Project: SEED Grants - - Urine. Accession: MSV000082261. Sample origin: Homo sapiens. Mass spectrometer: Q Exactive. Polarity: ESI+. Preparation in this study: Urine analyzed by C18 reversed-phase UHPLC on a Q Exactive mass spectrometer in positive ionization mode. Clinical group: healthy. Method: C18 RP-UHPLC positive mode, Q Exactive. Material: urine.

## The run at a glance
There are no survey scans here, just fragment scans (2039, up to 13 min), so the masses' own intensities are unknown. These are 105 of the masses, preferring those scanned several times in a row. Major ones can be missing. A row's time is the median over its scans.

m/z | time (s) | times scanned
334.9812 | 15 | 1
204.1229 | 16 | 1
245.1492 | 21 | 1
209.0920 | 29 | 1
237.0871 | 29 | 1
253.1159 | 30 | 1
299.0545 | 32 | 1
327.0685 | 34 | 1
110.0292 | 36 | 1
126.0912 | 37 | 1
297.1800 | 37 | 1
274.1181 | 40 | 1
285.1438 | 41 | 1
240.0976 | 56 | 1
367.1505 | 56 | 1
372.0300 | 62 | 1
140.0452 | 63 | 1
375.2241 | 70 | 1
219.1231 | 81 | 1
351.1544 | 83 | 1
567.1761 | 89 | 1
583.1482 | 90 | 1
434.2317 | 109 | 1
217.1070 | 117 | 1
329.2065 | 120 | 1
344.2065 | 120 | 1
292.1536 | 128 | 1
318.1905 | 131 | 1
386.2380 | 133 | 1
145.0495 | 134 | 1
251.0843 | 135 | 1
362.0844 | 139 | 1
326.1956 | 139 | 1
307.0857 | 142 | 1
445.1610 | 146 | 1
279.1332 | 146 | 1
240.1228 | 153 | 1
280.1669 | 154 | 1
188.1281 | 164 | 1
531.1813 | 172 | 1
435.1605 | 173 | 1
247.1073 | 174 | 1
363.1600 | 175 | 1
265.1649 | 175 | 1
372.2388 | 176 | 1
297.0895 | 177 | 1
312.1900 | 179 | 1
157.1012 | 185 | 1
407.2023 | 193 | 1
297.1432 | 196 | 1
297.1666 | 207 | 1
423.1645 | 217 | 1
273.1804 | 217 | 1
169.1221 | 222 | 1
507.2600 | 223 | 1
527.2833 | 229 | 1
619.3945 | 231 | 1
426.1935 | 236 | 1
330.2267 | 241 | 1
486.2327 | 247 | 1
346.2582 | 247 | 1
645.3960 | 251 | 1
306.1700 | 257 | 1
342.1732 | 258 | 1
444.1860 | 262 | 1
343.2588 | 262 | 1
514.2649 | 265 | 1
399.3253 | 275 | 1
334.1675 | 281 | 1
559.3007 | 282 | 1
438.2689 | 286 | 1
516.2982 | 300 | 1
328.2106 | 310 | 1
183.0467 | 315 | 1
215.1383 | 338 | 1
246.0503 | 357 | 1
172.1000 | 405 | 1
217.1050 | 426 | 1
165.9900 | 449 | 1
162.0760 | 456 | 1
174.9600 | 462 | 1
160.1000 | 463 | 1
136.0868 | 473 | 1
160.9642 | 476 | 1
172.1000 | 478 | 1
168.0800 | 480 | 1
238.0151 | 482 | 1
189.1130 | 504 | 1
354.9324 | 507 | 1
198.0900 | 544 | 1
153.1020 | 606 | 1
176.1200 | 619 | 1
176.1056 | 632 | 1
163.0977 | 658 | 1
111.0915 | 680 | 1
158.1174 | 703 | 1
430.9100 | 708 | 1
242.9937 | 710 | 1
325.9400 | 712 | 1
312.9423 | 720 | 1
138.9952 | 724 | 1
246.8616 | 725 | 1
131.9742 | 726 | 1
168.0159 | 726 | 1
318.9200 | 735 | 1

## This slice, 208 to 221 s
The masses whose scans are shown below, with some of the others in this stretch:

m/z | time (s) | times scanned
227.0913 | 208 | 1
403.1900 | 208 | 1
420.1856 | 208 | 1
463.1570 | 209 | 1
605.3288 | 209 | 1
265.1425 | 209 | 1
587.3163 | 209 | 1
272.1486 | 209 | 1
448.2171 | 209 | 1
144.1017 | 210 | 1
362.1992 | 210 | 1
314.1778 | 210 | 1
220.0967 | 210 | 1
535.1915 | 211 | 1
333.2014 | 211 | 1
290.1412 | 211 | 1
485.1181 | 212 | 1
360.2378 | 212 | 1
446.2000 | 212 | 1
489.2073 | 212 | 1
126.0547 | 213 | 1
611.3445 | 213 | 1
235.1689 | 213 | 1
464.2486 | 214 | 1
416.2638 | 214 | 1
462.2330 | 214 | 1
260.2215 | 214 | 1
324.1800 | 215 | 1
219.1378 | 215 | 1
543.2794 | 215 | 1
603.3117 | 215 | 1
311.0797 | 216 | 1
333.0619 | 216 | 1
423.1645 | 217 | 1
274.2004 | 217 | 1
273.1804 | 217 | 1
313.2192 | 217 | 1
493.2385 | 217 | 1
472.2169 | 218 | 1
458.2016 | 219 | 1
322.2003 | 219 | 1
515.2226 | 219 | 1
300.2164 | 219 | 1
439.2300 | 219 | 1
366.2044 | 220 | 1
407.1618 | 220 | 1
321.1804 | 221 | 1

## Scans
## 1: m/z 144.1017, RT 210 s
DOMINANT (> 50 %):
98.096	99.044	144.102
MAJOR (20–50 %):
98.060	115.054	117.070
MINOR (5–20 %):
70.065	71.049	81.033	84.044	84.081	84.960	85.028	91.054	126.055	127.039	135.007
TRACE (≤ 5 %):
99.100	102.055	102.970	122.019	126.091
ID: Assigned product ions: 99.044 C5H7O2+, 98.096 C6H12N+, 98.060 C5H8NO+, 71.049 C4H7O+. The ion is C7H14NO2+.

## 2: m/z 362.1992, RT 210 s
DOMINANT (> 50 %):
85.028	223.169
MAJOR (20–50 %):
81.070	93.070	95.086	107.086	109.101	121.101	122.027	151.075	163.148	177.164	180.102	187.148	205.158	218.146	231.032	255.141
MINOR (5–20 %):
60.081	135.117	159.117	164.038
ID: Fragment formulas: 223.169 C14H23O2+, 205.158 C14H21O+, 177.164 C13H21+, 85.028 C4H5O2+. Likely formula C17H31NO5S ([M+H]+, ion C17H32NO5S+).

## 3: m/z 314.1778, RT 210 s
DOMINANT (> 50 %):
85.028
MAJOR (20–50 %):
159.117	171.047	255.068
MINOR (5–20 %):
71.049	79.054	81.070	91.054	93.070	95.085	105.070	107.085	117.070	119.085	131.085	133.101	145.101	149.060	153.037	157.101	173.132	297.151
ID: Assigned ions: 171.047 C8H11O2S+, 159.117 C12H15+, 153.037 C8H9OS+, 131.085 C10H11+, 93.070 C7H9+, 85.028 C4H5O2+. Formula only (level 4): ion C16H28NO3S+; adduct uncertain.

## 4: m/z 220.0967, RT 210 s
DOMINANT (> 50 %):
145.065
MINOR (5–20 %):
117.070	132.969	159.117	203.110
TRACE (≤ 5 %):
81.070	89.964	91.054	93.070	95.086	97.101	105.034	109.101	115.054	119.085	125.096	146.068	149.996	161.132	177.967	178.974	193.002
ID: Fragment formulas: 145.065 C10H9O+, 117.070 C9H9+. The ion is C12H14NO3+.

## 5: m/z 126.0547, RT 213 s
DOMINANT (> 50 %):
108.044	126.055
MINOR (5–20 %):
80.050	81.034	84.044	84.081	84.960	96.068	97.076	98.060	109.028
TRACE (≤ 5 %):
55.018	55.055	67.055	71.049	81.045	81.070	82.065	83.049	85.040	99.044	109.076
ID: Peaks explained: 109.028 C6H5O2+, 108.044 C6H6NO+, 98.060 C5H8NO+, 84.044 C4H6NO+, 81.034 C5H5O+, 80.050 C5H6N+. Likely formula C6H7NO2 ([M+H]+, ion C6H8NO2+).

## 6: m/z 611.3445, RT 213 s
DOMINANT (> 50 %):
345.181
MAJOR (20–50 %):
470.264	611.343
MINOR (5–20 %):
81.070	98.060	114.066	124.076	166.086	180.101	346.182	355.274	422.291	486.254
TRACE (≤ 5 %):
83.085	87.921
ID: Peaks explained: 470.264 C26H36N3O5+, 345.181 C19H25N2O4+, 166.086 C9H12NO2+. Likely formula C33H46N4O7 ([M+H]+, ion C33H47N4O7+). Likely class: Tetrapyrroles and derivatives.
Candidates for C33H46N4O7 [M+H]+, with the chance of each:
0.09 CCC1C(C=C2NC(Cc3[nH]c(CC4NC(=O)C(C(C)O)=C4C)c(C)c3CCC(=O)O)=C(CCC(=O)O)C2C)NC(=O)C1C
0.07 CCC1C(CC2=NC(Cc3[nH]c(CC4NC(=O)C(CCO)=C4C)c(C)c3CCC(=O)O)C(CCC(=O)O)=C2C)NC(=O)C1C (in silico)
0.04 CCC1=C(C)C(Cc2[nH]c(Cc3[nH]c(CC4NC(=O)C(C)C4CCO)c(C)c3CCC(=O)O)c(CCC(=O)O)c2C)NC1=O (in silico)
0.80 not listed

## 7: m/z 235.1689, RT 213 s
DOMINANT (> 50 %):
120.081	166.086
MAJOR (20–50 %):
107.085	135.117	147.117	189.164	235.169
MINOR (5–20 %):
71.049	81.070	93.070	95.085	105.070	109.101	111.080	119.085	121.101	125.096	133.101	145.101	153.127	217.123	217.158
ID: Losses from the precursor: H2O to 217.158, CH2O2 to 189.164. Small ions: 147.117 C11H15+, 135.117 C10H15+, 125.096 C8H13O+, 107.085 C8H11+, 71.049 C4H7O+.

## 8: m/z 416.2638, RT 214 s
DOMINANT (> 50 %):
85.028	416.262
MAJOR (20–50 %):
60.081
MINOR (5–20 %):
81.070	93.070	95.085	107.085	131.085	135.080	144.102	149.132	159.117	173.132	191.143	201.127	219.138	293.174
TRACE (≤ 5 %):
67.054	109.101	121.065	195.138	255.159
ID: Fragments: 219.138 C14H19O2+, 173.132 C13H17+, 85.028 C4H5O2+, 60.081 C3H10N+. Likely formula C21H37NO7 ([M+H]+, ion C21H38NO7+). Likely class: Fatty Acyls.

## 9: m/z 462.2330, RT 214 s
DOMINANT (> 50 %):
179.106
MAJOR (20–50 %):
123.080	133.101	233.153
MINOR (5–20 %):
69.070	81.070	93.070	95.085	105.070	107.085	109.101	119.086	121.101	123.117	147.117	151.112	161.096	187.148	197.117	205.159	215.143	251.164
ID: Best ion formula, uncertain: C21H36NO10+. This ion alone may not settle the call.

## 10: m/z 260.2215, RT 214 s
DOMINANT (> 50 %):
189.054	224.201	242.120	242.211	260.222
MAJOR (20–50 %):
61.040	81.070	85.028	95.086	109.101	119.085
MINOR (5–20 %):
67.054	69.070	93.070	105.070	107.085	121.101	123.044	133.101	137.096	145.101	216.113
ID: Losses from the precursor: H2O to 242.211, 2 H2O to 224.201. Peaks explained: 242.211 C14H28NO2+, 224.201 C14H26NO+, 95.086 C7H11+. Best ion formula, uncertain: C14H30NO3+.

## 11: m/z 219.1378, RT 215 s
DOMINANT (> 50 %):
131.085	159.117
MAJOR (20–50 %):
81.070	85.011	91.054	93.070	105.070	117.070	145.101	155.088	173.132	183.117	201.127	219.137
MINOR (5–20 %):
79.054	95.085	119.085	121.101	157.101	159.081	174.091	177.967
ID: Peaks explained: 159.117 C12H15+, 131.085 C10H11+, 117.070 C9H9+. The ion is C14H19O2+.

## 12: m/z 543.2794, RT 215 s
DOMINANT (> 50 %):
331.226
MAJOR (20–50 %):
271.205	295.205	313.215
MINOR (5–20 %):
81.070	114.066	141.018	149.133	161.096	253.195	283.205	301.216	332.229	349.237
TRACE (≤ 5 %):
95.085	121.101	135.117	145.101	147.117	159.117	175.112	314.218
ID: Assigned product ions: 331.226 C21H31O3+, 313.215 C21H29O2+, 271.205 C19H27O+. Likely formula C27H42O11 ([M+H]+, ion C27H43O11+). Likely class: Steroids and steroid derivatives.
Candidates for C27H42O11 [M+H]+, with the chance of each:
0.16 CC12CCC(OC3OC(C(=O)O)C(O)C(O)C3O)CC1CCC1C2C(=O)CC2(C)C1CCC2(O)C(O)CO
0.07 Cortolone-3-glucuronide, CC12CC(OC3OC(C(=O)O)C(O)C(O)C3O)CCC1CCC1C2C(=O)CC2(C)C1CCC2(O)C(O)CO
0.04 CC12CCC(O)CC1CCC1C2C(O)CC2(C)C1CCC2(O)C(=O)COC1OC(C(=O)O)C(O)C(O)C1O
0.73 not listed

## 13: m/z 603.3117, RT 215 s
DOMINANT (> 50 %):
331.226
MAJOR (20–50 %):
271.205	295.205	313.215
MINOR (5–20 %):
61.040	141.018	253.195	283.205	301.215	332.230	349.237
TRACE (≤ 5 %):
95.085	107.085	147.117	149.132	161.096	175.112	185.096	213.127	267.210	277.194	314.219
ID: Candidate ion formulas, none certain: C28H47N2O12+ 0.21.

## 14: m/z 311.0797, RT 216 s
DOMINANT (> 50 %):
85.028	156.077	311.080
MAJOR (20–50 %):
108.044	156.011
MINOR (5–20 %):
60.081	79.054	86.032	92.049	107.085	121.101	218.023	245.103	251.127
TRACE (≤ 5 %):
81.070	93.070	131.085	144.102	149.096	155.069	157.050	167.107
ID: Fragment formulas: 156.077 C6H10N3O2+, 85.028 C4H5O2+. [M+H]+ of C12H14N4O4S; best candidate, uncertain: Sulfadimethoxine, COc1cc(NS(=O)(=O)c2ccc(N)cc2)nc(OC)n1. Likely class: Benzene and substituted derivatives.
Candidates for C12H14N4O4S [M+H]+, with the chance of each:
0.59 Sulfadimethoxine, COc1cc(NS(=O)(=O)c2ccc(N)cc2)nc(OC)n1
0.15 sulphamoprine, COc1cc(OC)nc(NS(=O)(=O)c2ccc(N)cc2)n1
0.10 Sulfadoxine, COc1ncnc(NS(=O)(=O)c2ccc(N)cc2)c1OC
0.16 not listed

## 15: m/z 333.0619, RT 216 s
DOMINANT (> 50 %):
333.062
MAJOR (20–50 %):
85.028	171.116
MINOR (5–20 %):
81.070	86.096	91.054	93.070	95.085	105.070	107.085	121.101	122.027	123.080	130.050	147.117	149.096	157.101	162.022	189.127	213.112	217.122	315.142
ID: Elutes with scan 14, and the two masses fit one molecule, C12H14N4O4S, as [M+H]+ there and [M+Na]+ here. [M+Na]+ of C12H14N4O4S; best candidate, uncertain: Sulfadimethoxine, COc1cc(NS(=O)(=O)c2ccc(N)cc2)nc(OC)n1. Likely class: Benzene and substituted derivatives. This ion alone may not settle the call.

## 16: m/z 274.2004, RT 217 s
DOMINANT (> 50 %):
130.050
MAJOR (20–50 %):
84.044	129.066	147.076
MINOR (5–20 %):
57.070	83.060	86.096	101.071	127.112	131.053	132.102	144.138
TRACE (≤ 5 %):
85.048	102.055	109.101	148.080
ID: Fragments: 130.050 C5H8NO3+, 84.044 C4H6NO+. Best ion formula, uncertain: C14H28NO4+. Likely class: Carboxylic acids and derivatives.

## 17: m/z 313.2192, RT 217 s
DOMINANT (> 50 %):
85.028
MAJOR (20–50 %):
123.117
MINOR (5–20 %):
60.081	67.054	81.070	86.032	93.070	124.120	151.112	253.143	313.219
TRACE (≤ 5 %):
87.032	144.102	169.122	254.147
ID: A weak lead: CAR 10:2, C17H29NO4, [M+H]+. What was isolated is the M+1 isotope of that ion.

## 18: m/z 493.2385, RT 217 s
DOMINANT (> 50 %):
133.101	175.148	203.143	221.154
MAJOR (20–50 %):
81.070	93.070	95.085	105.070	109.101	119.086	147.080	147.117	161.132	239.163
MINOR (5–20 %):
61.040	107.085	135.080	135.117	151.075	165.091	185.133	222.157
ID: Candidate ion formulas, none certain: C21H37N2O11+ 0.55. If C21H37N2O11+: assigned product ions: 221.154 C14H21O2+, 203.143 C14H19O+, 175.148 C13H19+, 133.101 C10H13+.

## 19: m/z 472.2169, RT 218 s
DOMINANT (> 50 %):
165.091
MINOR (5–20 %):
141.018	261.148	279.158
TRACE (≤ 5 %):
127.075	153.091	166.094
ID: Fragment formulas: 279.158 C16H23O4+, 261.148 C16H21O3+, 165.091 C10H13O2+, 141.018 C6H5O4+. Likely alpha-CEHC glucuronide, Cc1c(C)c2c(c(C)c1OC1OC(C(=O)O)C(O)C(O)C1O)CCC(C)(CCC(=O)O)O2 or a close isomer (C22H30O10, [M+NH4]+). Likely class: Organooxygen compounds.
Candidates for C22H30O10 [M+NH4]+, with the chance of each:
0.36 alpha-CEHC glucuronide, Cc1c(C)c2c(c(C)c1OC1OC(C(=O)O)C(O)C(O)C1O)CCC(C)(CCC(=O)O)O2
0.64 not listed

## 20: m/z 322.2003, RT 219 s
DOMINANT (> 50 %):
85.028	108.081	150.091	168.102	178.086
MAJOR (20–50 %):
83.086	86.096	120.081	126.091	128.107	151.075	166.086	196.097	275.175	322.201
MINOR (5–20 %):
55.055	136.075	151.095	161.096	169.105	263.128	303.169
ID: Losses from the precursor: C3H9N to 263.128. Fragment formulas: 168.102 C9H14NO2+, 150.091 C9H12NO+, 85.028 C4H5O2+. Likely formula C18H27NO4 ([M+H]+, ion C18H28NO4+).
Candidates for C18H27NO4 [M+H]+, with the chance of each:
0.08 C[N+](C)(C)CC(CC(=O)[O-])OC(=O)CCCCc1ccccc1 (in silico)
0.03 CC(C)(C)c1ccc(C(=O)OC(CC(=O)[O-])C[N+](C)(C)C)cc1 (in silico)
0.89 not listed

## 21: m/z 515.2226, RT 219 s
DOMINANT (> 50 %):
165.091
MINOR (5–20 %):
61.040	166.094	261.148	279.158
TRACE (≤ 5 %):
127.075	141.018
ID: Candidate ion formulas, none certain: C23H35N2O11+ 0.35.

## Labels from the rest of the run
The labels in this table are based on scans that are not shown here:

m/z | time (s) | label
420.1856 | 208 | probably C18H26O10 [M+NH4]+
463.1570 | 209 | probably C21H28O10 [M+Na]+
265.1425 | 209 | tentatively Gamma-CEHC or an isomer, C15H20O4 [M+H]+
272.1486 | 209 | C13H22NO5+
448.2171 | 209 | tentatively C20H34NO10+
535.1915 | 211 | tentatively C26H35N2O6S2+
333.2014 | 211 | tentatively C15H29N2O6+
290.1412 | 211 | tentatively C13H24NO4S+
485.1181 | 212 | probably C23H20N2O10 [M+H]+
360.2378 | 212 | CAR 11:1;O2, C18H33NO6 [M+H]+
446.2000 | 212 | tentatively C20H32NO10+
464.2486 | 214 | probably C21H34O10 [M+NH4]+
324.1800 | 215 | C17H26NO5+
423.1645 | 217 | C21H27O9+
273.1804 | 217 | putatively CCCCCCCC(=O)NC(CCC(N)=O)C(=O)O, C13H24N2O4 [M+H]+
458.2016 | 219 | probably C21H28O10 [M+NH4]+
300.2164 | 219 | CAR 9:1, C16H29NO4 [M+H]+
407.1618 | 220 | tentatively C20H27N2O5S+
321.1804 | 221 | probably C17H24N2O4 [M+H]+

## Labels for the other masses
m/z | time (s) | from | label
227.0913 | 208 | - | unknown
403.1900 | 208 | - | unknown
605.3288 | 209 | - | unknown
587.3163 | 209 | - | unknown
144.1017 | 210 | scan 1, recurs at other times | C7H14NO2+ (perhaps background, or a peak's tail)
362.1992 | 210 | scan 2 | probably C17H31NO5S [M+H]+
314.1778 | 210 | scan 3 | C16H28NO3S+
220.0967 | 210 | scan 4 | C12H14NO3+
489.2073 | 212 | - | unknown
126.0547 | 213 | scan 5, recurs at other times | probably C6H7NO2 [M+H]+ (perhaps background, or a peak's tail)
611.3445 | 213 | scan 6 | probably C33H46N4O7 [M+H]+
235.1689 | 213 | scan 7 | unknown
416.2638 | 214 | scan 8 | probably C21H37NO7 [M+H]+
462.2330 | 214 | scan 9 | tentatively C21H36NO10+
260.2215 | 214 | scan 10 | tentatively C14H30NO3+
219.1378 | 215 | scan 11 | C14H19O2+
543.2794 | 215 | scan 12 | probably C27H42O11 [M+H]+
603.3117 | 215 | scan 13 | unknown
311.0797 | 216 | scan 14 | tentatively Sulfadimethoxine, C12H14N4O4S [M+H]+, often an added standard
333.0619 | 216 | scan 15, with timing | probably [M+Na]+ of the molecule that gives 311.0797 (tentatively Sulfadimethoxine), often an added standard
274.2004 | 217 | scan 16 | tentatively C14H28NO4+
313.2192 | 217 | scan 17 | perhaps an isotope peak of C17H30NO4+
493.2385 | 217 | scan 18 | unknown
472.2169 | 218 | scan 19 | likely alpha-CEHC glucuronide or an isomer, C22H30O10 [M+NH4]+
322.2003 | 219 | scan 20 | probably C18H27NO4 [M+H]+
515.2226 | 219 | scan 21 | unknown
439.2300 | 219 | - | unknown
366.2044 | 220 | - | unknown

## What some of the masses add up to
- At 216 s, 2 masses probably come from one molecule, tentatively Sulfadimethoxine (C12H14N4O4S), often an added standard: 311.0797 [M+H]+ and 333.0619 [M+Na]+.